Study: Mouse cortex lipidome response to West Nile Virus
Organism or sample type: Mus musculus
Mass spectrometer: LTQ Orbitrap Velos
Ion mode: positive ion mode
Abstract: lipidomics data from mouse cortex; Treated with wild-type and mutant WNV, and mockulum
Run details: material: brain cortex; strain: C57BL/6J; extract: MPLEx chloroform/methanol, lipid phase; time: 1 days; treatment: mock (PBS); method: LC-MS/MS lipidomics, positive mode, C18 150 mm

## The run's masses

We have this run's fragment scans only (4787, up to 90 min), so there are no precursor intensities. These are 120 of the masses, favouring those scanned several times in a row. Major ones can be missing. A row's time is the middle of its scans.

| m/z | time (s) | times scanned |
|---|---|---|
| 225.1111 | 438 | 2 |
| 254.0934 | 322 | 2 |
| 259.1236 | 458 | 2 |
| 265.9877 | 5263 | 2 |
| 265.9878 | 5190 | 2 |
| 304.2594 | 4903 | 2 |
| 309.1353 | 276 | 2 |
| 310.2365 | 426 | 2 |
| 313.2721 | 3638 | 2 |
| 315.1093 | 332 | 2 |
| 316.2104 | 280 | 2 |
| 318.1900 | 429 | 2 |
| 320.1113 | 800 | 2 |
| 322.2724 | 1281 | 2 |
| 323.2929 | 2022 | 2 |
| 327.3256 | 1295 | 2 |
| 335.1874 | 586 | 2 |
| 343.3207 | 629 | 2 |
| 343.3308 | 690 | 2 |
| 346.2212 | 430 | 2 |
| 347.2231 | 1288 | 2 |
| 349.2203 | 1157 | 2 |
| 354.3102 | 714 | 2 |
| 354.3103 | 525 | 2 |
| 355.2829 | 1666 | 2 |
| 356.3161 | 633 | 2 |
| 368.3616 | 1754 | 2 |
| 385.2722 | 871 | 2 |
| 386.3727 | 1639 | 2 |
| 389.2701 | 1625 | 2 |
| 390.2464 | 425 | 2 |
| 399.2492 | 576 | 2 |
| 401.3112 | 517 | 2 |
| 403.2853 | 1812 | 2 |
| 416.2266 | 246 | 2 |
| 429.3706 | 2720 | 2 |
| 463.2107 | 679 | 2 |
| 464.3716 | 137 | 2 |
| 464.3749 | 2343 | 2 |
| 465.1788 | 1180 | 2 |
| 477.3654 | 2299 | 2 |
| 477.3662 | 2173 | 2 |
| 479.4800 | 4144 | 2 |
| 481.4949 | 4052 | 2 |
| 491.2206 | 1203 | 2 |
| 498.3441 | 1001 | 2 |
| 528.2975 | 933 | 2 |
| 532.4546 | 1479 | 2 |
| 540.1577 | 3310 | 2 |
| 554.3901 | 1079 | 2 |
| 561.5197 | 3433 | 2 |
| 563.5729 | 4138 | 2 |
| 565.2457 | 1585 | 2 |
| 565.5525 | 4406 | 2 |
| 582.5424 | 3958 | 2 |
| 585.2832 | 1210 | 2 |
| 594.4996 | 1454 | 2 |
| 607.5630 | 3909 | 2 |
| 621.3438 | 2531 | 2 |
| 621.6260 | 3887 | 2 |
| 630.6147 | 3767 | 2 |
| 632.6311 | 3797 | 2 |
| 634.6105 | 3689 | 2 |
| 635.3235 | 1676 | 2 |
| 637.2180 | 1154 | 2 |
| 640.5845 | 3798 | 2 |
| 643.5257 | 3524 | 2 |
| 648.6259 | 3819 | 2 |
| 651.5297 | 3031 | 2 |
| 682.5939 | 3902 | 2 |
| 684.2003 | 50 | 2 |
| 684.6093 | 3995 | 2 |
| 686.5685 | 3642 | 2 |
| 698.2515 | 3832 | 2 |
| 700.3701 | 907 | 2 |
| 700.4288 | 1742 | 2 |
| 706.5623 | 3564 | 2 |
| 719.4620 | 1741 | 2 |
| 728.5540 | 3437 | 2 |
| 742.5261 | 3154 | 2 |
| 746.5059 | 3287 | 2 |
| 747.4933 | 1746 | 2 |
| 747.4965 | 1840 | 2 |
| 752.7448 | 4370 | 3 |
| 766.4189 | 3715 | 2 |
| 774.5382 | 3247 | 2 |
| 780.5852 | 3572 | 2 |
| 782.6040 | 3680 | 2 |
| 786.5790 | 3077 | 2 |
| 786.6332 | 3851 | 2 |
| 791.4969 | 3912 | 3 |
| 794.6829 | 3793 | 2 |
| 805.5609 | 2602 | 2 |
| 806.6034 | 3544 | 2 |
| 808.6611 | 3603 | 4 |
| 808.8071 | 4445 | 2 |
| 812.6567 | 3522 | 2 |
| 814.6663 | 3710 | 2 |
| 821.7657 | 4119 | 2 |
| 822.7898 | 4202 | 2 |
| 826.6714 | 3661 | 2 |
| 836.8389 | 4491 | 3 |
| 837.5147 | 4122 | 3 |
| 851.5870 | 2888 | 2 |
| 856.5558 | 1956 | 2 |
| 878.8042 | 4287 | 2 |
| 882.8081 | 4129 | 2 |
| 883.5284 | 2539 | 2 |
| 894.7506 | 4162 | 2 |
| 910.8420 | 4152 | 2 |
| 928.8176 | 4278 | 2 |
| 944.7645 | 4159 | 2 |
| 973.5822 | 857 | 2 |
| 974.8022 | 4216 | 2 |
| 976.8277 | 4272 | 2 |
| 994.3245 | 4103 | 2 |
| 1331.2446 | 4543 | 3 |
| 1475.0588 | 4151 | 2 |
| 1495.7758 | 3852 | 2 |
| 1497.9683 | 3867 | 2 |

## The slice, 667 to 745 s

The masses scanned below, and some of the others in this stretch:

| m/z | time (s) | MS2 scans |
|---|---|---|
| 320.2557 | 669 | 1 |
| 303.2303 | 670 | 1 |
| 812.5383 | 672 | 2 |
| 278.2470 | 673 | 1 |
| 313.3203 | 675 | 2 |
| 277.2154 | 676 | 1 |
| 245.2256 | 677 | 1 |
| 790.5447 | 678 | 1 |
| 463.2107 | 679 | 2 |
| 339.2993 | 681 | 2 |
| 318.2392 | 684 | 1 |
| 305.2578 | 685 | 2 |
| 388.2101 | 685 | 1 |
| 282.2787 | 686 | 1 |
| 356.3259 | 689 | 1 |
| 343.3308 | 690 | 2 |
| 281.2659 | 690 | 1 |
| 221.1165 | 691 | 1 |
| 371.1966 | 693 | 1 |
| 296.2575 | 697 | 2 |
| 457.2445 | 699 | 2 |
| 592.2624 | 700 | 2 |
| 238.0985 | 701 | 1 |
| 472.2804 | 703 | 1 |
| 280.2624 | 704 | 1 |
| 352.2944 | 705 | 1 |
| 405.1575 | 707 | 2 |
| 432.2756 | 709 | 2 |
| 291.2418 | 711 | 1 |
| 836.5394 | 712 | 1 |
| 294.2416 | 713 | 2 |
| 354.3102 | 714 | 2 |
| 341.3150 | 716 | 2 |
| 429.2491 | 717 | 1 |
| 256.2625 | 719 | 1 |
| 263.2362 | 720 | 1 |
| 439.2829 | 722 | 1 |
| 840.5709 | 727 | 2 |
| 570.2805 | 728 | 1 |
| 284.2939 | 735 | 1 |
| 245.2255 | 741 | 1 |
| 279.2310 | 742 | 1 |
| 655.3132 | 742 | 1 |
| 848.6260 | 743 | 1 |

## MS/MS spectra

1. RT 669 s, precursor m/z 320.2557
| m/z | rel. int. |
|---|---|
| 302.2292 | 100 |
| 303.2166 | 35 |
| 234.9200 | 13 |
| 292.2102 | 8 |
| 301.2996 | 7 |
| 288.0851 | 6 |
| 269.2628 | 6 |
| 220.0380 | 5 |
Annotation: Best ion formula, uncertain: C18H35NNaO2+. Another ion of the same compound would help confirm this.

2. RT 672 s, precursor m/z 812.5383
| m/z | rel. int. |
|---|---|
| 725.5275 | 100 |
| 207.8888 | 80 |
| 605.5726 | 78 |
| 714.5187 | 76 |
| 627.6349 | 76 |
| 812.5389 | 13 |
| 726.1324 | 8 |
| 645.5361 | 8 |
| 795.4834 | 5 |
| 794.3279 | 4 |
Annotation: Best ion formula, uncertain: C44H79NO10P+. This scan alone may not settle the call.

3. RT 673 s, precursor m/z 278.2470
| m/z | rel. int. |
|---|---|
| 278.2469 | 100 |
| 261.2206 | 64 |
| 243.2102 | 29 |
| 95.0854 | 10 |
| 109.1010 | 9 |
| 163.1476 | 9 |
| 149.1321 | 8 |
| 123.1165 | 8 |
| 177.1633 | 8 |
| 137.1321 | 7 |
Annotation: The ion is C18H32NO+.
Peaks: 95.0854: C7H11+; 109.1010: C8H13+; 123.1165: C9H15+; 137.1321: C10H17+; 149.1321: C11H17+; 163.1476: C12H19+; 177.1633: C13H21+; 243.2102: C18H27+ (loss of H2O + NH3); 261.2206: C18H29O+ (loss of NH3); 278.2469: C18H32NO+ (precursor)

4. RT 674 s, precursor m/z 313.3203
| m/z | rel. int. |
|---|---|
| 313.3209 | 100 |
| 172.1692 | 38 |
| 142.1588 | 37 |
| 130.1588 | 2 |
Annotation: Likely formula C19H40N2O ([M+H]+, ion C19H41N2O+). Class: Carboxylic acids and derivatives.
Peaks: 130.1588: C8H20N+; 142.1588: C9H20N+; 172.1692: C10H22NO+; 313.3209: C19H41N2O+ (precursor)
Candidates for C19H40N2O [M+H]+, with the chance of each: CCCCCCCCNCCC(=O)NCCCCCCCC (in silico) (0.10); none of these (0.90)

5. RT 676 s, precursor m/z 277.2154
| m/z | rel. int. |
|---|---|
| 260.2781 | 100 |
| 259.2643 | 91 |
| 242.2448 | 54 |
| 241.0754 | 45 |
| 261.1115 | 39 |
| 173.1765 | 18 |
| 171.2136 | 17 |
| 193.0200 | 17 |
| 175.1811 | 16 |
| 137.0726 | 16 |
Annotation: Best ion formula, uncertain: C18H29O2+. This scan alone may not settle the call. Much of the strong signal is not assigned to this ion.

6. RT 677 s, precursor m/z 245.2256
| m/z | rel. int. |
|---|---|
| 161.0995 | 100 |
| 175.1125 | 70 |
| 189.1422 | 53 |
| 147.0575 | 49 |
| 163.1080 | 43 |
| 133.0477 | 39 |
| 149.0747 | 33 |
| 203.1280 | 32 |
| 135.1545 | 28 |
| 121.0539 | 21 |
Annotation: The ion is C18H29+. This scan alone may not settle the call. Much of the strong signal is not assigned to this ion.

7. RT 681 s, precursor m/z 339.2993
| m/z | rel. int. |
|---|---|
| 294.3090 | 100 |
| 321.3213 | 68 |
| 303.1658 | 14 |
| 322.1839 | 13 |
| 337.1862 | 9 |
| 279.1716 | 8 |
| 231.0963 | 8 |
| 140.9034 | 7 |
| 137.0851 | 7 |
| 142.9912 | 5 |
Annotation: Best ion formula, uncertain: C20H39N2O2+. This scan alone may not settle the call. Much of the strong signal is not assigned to this ion.

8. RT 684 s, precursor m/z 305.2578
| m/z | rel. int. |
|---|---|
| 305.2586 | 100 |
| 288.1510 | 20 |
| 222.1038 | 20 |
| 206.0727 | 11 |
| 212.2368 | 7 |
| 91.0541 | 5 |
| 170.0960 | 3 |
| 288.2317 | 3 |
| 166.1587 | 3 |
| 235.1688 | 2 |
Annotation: The ion is C19H33N2O+. This scan alone may not settle the call.

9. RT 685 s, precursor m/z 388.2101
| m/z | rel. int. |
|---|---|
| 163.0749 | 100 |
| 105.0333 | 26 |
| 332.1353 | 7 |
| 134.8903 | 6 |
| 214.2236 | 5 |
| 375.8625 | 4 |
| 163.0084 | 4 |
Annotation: Best ion formula, uncertain: C22H30NO5+.
Peaks: 105.0333: C7H5O+; 163.0749: C10H11O2+

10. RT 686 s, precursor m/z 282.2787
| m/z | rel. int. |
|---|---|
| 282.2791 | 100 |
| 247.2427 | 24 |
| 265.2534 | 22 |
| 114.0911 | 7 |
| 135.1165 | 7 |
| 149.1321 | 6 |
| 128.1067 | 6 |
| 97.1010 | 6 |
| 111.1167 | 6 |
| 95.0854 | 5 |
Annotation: A weak lead: FA 18:1 amide, C18H35NO, [M+H]+.
Peaks: 95.0854: C7H11+; 97.1010: C7H13+; 111.1167: C8H15+; 114.0911: C6H12NO+; 128.1067: C7H14NO+; 135.1165: C10H15+; 149.1321: C11H17+; 247.2427: C18H31+ (loss of H2O + NH3); 265.2534: C18H33O+ (loss of NH3); 282.2791: C18H36NO+ (precursor)

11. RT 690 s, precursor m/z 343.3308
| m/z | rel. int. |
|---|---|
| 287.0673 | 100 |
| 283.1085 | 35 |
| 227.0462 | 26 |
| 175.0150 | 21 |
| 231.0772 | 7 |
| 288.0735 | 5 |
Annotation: Best ion formula, uncertain: C20H43N2O2+. This scan alone may not settle the call.

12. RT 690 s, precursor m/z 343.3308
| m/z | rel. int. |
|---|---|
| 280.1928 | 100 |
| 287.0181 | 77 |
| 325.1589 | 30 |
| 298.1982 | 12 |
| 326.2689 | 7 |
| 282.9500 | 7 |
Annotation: Best ion formula, uncertain: C20H43N2O2+. This scan alone may not settle the call. Much of the strong signal is not assigned to this ion.

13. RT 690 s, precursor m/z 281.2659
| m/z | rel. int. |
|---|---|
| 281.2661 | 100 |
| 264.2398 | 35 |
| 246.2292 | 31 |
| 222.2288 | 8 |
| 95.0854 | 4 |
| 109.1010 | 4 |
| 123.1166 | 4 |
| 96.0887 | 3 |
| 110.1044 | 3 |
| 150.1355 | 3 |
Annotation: The ion is C18H34NO+. The selected precursor is its M+1 isotope peak.

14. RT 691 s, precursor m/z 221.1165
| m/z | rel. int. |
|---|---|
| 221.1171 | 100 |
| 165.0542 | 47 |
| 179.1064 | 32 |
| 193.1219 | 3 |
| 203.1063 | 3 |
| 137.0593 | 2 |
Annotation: The ion is C13H17O3+.
Peaks: 137.0593: C8H9O2+ (loss of C5H8O); 165.0542: C9H9O3+ (loss of C4H8); 179.1064: C11H15O2+ (loss of C2H2O); 193.1219: C12H17O2+ (loss of CO); 203.1063: C13H15O2+ (loss of H2O); 221.1171: C13H17O3+ (precursor)

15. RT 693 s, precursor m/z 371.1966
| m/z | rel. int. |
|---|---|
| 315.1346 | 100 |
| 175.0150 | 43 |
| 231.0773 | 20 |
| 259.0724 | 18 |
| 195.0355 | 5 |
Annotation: Formula candidates: C19H32O5P+ 0.39. Mass differences fit C4H8 to 315.1346.

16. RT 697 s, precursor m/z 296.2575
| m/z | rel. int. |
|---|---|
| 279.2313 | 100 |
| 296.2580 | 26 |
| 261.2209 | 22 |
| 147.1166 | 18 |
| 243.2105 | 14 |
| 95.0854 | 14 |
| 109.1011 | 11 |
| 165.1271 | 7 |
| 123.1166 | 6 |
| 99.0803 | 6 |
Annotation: Best ion formula, uncertain: C18H34NO2+.
Peaks: 95.0854: C7H11+; 99.0803: C6H11O+; 109.1011: C8H13+; 123.1166: C9H15+; 147.1166: C11H15+; 165.1271: C11H17O+; 243.2105: C18H27+ (loss of 2 H2O + NH3); 261.2209: C18H29O+ (loss of H2O + NH3); 279.2313: C18H31O2+ (loss of NH3); 296.2580: C18H34NO2+ (precursor)

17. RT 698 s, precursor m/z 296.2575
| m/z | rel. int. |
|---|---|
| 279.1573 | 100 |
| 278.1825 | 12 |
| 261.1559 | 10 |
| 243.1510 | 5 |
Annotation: Best ion formula, uncertain: C18H34NO2+. Another ion of the same compound would help confirm this. Much of the strong signal is not assigned to this ion.

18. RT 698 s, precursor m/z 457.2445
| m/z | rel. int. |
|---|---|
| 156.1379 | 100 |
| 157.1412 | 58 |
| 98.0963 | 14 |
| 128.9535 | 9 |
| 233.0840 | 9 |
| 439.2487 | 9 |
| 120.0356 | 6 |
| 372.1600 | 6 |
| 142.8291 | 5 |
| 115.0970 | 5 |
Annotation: Fragments with one fitting formula: 115.0970 C4H11N4+, 98.0963 C6H12N+.

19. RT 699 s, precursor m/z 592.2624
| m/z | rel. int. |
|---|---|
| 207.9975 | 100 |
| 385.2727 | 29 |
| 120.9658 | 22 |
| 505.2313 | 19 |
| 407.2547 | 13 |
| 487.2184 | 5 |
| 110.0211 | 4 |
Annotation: Probably LPS 22:6, C28H44NO9P, as [M+Na]+.
Peaks: 110.0211: C3H5NNaO2+; 207.9975: C3H8NNaO6P+

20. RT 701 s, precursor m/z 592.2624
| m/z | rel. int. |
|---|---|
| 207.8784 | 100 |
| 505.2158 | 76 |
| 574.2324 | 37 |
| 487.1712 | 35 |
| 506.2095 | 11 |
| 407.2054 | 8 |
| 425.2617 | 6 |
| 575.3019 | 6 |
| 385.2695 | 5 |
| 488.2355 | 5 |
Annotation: The ion is C28H44NNaO9P+. This scan alone may not settle the call.

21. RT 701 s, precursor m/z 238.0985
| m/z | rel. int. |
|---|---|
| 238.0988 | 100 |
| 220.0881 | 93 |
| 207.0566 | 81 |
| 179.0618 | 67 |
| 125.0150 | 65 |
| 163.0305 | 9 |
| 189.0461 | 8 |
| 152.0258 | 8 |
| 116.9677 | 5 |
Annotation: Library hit: Ketamine; C13H16ClNO; [M+H]+; CNC1(c2ccccc2Cl)CCCCC1=O. (Benzenoids > Benzene and substituted derivatives).
Peaks: 125.0150: C7H6Cl+ chlorobenzyl; 152.0258: C8H7ClN+ (loss of C5H10O); 163.0305: C10H8Cl+ (loss of C3H9NO); 179.0618: C11H12Cl+ (loss of C2H5NO); 189.0461: C12H10Cl+; 207.0566: C12H12ClO+ (loss of CH5N); 220.0881: C13H15ClN+ (loss of H2O); 238.0988: C13H17ClNO+ (precursor)

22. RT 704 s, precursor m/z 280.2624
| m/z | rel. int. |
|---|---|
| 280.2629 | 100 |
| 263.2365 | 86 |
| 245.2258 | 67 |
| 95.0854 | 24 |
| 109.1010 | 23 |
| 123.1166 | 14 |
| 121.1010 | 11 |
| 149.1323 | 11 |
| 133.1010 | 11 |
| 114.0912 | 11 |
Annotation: Probably FA 18:2 amide, C18H33NO, as [M+H]+.
Peaks: 95.0854: C7H11+; 109.1010: C8H13+; 114.0912: C6H12NO+; 121.1010: C9H13+; 123.1166: C9H15+; 133.1010: C10H13+; 149.1323: C11H17+; 245.2258: C18H29+ (loss of H2O + NH3); 263.2365: C18H31O+ (loss of NH3); 280.2629: C18H34NO+ (precursor)

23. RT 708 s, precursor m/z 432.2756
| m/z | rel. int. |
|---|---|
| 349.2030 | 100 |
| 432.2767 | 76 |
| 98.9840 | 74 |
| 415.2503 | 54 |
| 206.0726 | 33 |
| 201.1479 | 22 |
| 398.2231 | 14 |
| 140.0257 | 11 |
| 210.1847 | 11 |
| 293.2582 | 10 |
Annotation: Mass differences fit NH3 to 415.2503.

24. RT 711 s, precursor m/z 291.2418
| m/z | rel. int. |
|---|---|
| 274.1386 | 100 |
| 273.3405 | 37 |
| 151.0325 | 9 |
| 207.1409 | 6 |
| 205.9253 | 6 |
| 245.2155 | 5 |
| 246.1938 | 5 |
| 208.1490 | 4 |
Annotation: Best ion formula, uncertain: C18H31N2O+. This scan alone may not settle the call. Much of the strong signal is not assigned to this ion.

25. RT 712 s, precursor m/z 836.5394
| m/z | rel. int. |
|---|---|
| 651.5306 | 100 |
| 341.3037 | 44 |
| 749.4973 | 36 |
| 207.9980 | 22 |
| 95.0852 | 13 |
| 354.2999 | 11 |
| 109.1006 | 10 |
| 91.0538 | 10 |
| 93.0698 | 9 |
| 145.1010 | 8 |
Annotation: Level 3: PS 40:6 | C46H78NO10P | [M+H]+. Sum composition; the individual chains are not resolved.
Peaks: 91.0538: C7H7+; 93.0698: C7H9+; 95.0852: C7H11+; 109.1006: C8H13+; 145.1010: C11H13+; 341.3037: C21H41O3+; 354.2999: C21H40NO3+

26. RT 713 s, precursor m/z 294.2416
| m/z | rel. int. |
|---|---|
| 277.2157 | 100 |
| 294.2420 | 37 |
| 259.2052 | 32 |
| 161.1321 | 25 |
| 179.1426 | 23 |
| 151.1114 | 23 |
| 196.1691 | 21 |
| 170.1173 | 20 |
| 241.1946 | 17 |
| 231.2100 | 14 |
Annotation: The ion is C18H32NO2+.
Peaks: 151.1114: C10H15O+; 161.1321: C12H17+; 170.1173: C9H16NO2+; 179.1426: C12H19O+; 196.1691: C12H22NO+ (loss of C6H10O); 231.2100: C17H27+ (loss of CH5NO2); 241.1946: C18H25+ (loss of 2 H2O + NH3); 259.2052: C18H27O+ (loss of H2O + NH3); 277.2157: C18H29O2+ (loss of NH3); 294.2420: C18H32NO2+ (precursor)

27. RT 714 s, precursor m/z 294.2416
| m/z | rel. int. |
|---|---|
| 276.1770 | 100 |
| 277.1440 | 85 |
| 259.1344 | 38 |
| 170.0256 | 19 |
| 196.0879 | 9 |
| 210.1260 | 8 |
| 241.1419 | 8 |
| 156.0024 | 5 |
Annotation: The ion is C18H32NO2+. This scan alone may not settle the call. Much of the strong signal is not assigned to this ion.

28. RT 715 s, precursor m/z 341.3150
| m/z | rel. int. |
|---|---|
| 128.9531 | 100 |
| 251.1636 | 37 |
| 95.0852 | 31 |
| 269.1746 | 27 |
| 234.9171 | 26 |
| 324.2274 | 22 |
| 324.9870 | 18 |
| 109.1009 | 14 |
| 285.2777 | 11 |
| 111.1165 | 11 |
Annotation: Fragments with one fitting formula: 111.1165 C8H15+, 109.1009 C8H13+, 95.0852 C7H11+.

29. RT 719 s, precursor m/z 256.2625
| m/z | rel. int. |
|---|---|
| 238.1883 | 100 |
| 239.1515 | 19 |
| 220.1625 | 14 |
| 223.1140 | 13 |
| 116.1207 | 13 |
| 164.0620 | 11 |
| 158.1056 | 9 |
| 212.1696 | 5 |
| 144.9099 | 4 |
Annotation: Best ion formula, uncertain: C16H34NO+. This scan alone may not settle the call. Much of the strong signal is not assigned to this ion.

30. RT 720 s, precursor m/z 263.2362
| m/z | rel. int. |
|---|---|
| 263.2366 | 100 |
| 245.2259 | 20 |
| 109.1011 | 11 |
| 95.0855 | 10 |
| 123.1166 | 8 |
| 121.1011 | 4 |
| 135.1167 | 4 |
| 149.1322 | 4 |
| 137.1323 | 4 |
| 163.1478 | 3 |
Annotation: Probably FA 18:2, C18H32O2, as [M+H-H2O]+.
Peaks: 95.0855: C7H11+; 109.1011: C8H13+; 121.1011: C9H13+; 123.1166: C9H15+; 135.1167: C10H15+; 137.1323: C10H17+; 149.1322: C11H17+; 163.1478: C12H19+; 245.2259: C18H29+ (loss of H2O); 263.2366: C18H31O+ (precursor)

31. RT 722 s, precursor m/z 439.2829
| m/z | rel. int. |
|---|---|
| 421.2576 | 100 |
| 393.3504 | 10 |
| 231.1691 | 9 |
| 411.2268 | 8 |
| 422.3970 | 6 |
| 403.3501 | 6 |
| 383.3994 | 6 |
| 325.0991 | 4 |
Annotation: Best ion formula, uncertain: C28H39O4+. This scan alone may not settle the call. Much of the strong signal is not assigned to this ion.

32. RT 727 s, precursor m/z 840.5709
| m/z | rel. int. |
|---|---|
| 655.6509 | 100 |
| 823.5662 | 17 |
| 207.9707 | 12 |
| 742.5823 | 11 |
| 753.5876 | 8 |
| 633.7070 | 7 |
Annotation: Best ion formula, uncertain: C46H83NO10P+. Much of the strong signal is not assigned to this ion.

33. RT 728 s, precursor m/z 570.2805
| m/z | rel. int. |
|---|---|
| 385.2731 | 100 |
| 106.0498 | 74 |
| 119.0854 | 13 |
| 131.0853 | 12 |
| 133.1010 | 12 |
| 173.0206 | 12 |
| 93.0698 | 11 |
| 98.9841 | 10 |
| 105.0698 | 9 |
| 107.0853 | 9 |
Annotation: C28H44NO9P, seen as [M+H]+: LPS 22:6. (lysophosphatidylserine).
Peaks: 93.0698: C7H9+; 98.9841: H4O4P+; 105.0698: C8H9+; 106.0498: C3H8NO3+; 107.0853: C8H11+; 119.0854: C9H11+; 131.0853: C10H11+; 133.1010: C10H13+; 173.0206: C3H10O6P+; 385.2731: C25H37O3+

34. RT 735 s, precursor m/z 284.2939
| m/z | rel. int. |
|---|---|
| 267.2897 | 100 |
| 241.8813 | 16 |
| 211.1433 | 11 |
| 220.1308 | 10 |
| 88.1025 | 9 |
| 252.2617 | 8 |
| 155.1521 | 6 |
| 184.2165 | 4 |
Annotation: The ion is C18H38NO+.

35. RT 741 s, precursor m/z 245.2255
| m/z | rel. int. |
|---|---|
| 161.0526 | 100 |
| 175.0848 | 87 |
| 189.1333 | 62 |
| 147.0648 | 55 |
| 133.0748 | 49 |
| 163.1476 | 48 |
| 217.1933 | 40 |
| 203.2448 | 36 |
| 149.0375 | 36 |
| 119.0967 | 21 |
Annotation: The ion is C18H29+. This scan alone may not settle the call. Much of the strong signal is not assigned to this ion.

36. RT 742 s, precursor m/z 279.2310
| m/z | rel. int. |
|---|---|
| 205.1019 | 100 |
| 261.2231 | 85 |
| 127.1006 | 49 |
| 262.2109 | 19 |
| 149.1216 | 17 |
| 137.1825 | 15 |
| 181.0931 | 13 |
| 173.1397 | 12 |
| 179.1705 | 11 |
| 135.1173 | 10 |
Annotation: The ion is C18H31O2+. This scan alone may not settle the call. Much of the strong signal is not assigned to this ion.

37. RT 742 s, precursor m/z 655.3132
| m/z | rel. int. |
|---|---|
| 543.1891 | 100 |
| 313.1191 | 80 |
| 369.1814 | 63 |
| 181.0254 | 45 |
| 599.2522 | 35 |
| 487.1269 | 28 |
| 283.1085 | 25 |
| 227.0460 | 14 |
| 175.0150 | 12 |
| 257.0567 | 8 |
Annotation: Formula candidates: C40H44N2NaO5+ 0.18; C33H53O9P2+ 0.14. Mass differences fit C4H8 to 599.2522.

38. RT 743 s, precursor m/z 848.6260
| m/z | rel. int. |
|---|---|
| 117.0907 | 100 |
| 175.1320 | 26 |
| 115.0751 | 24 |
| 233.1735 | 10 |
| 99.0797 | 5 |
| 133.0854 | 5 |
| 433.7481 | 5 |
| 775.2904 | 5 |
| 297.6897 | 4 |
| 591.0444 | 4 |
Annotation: Likely CC(O)COC(C)COC(C)COC(C)COC(C)COC(C)COC(C)COC(C)COC(C)COC(C)COC(C)COC(C)COC(C)COC(C)CO (C42H86O15, [M+NH4]+). Class: Organooxygen compounds.
Peaks: 99.0797: C6H11O+; 115.0751: C6H11O2+; 117.0907: C6H13O2+; 133.0854: C6H13O3+; 175.1320: C9H19O3+; 233.1735: C12H25O4+
Candidates for C42H86O15 [M+NH4]+, with the chance of each: CC(O)COC(C)COC(C)COC(C)COC(C)COC(C)COC(C)COC(C)COC(C)COC(C)COC(C)COC(C)COC(C)COC(C)CO (0.76); none of these (0.24)

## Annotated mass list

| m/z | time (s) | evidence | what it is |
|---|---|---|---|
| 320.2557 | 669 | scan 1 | tentatively C18H35NNaO2+ |
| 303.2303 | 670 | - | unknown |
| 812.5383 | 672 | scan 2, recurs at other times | tentatively C44H79NO10P+ (perhaps background, or a peak's tail) |
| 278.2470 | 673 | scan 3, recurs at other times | C18H32NO+ (perhaps background, or a peak's tail) |
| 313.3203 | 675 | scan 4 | probably C19H40N2O [M+H]+ |
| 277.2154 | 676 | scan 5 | tentatively C18H29O2+ (the spectrum may be mixed) |
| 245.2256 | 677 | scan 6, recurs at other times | probably C18H29+ (the spectrum may be mixed) (perhaps background, or a peak's tail) |
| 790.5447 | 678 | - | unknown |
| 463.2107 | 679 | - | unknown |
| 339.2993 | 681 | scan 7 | tentatively C20H39N2O2+ (the spectrum may be mixed) |
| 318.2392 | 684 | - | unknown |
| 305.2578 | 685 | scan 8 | probably C19H33N2O+ |
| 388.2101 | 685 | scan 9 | tentatively C22H30NO5+ |
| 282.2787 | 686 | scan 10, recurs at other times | tentatively FA 18:1 amide, C18H35NO [M+H]+, usually a lab contaminant (perhaps background, or a peak's tail) |
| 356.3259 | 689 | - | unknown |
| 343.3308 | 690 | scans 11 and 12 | tentatively C20H43N2O2+ |
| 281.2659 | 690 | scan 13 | perhaps an isotope peak of C18H34NO+ |
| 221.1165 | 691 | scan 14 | C13H17O3+ |
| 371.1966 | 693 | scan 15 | unknown |
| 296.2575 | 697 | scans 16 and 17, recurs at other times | tentatively C18H34NO2+ (perhaps background, or a peak's tail) |
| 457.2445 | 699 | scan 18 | unknown |
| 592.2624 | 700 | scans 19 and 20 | likely LPS 22:6, C28H44NO9P [M+Na]+ |
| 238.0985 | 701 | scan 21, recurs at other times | putatively Ketamine, C13H16ClNO [M+H]+ (perhaps background, or a peak's tail) |
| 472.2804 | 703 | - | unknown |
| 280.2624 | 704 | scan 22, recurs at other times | likely FA 18:2 amide, C18H33NO [M+H]+ (perhaps background, or a peak's tail) |
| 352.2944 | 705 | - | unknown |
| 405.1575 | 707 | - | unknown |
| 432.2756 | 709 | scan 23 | unknown |
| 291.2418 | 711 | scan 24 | tentatively C18H31N2O+ (the spectrum may be mixed) |
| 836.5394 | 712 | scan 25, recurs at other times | PS 40:6, C46H78NO10P [M+H]+ (perhaps background, or a peak's tail) |
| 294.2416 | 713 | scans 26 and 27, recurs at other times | C18H32NO2+ (perhaps background, or a peak's tail) |
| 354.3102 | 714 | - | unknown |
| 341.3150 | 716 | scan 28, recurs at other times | unknown (perhaps background, or a peak's tail) |
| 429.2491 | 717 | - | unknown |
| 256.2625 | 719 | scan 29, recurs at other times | tentatively C16H34NO+ (the spectrum may be mixed) (perhaps background, or a peak's tail) |
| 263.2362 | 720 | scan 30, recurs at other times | likely FA 18:2, C18H32O2 [M+H-H2O]+ (perhaps background, or a peak's tail) |
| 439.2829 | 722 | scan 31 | tentatively C28H39O4+ (the spectrum may be mixed) |
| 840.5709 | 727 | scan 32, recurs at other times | tentatively C46H83NO10P+ (the spectrum may be mixed) (perhaps background, or a peak's tail) |
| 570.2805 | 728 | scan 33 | putatively LPS 22:6, C28H44NO9P [M+H]+ |
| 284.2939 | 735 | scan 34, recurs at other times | probably C18H38NO+ (perhaps background, or a peak's tail) |
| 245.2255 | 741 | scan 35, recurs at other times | probably C18H29+ (the spectrum may be mixed) (perhaps background, or a peak's tail) |
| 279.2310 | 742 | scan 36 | probably C18H31O2+ (the spectrum may be mixed) |
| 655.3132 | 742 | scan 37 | unknown |
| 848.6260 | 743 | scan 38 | likely CC(O)COC(C)COC(C)COC(C)COC(C)COC(C)COC(C)COC(C)COC(C)COC(C)COC(C)COC(C)COC(C)COC(C)CO, C42H86O15 [M+NH4]+, usually a lab contaminant |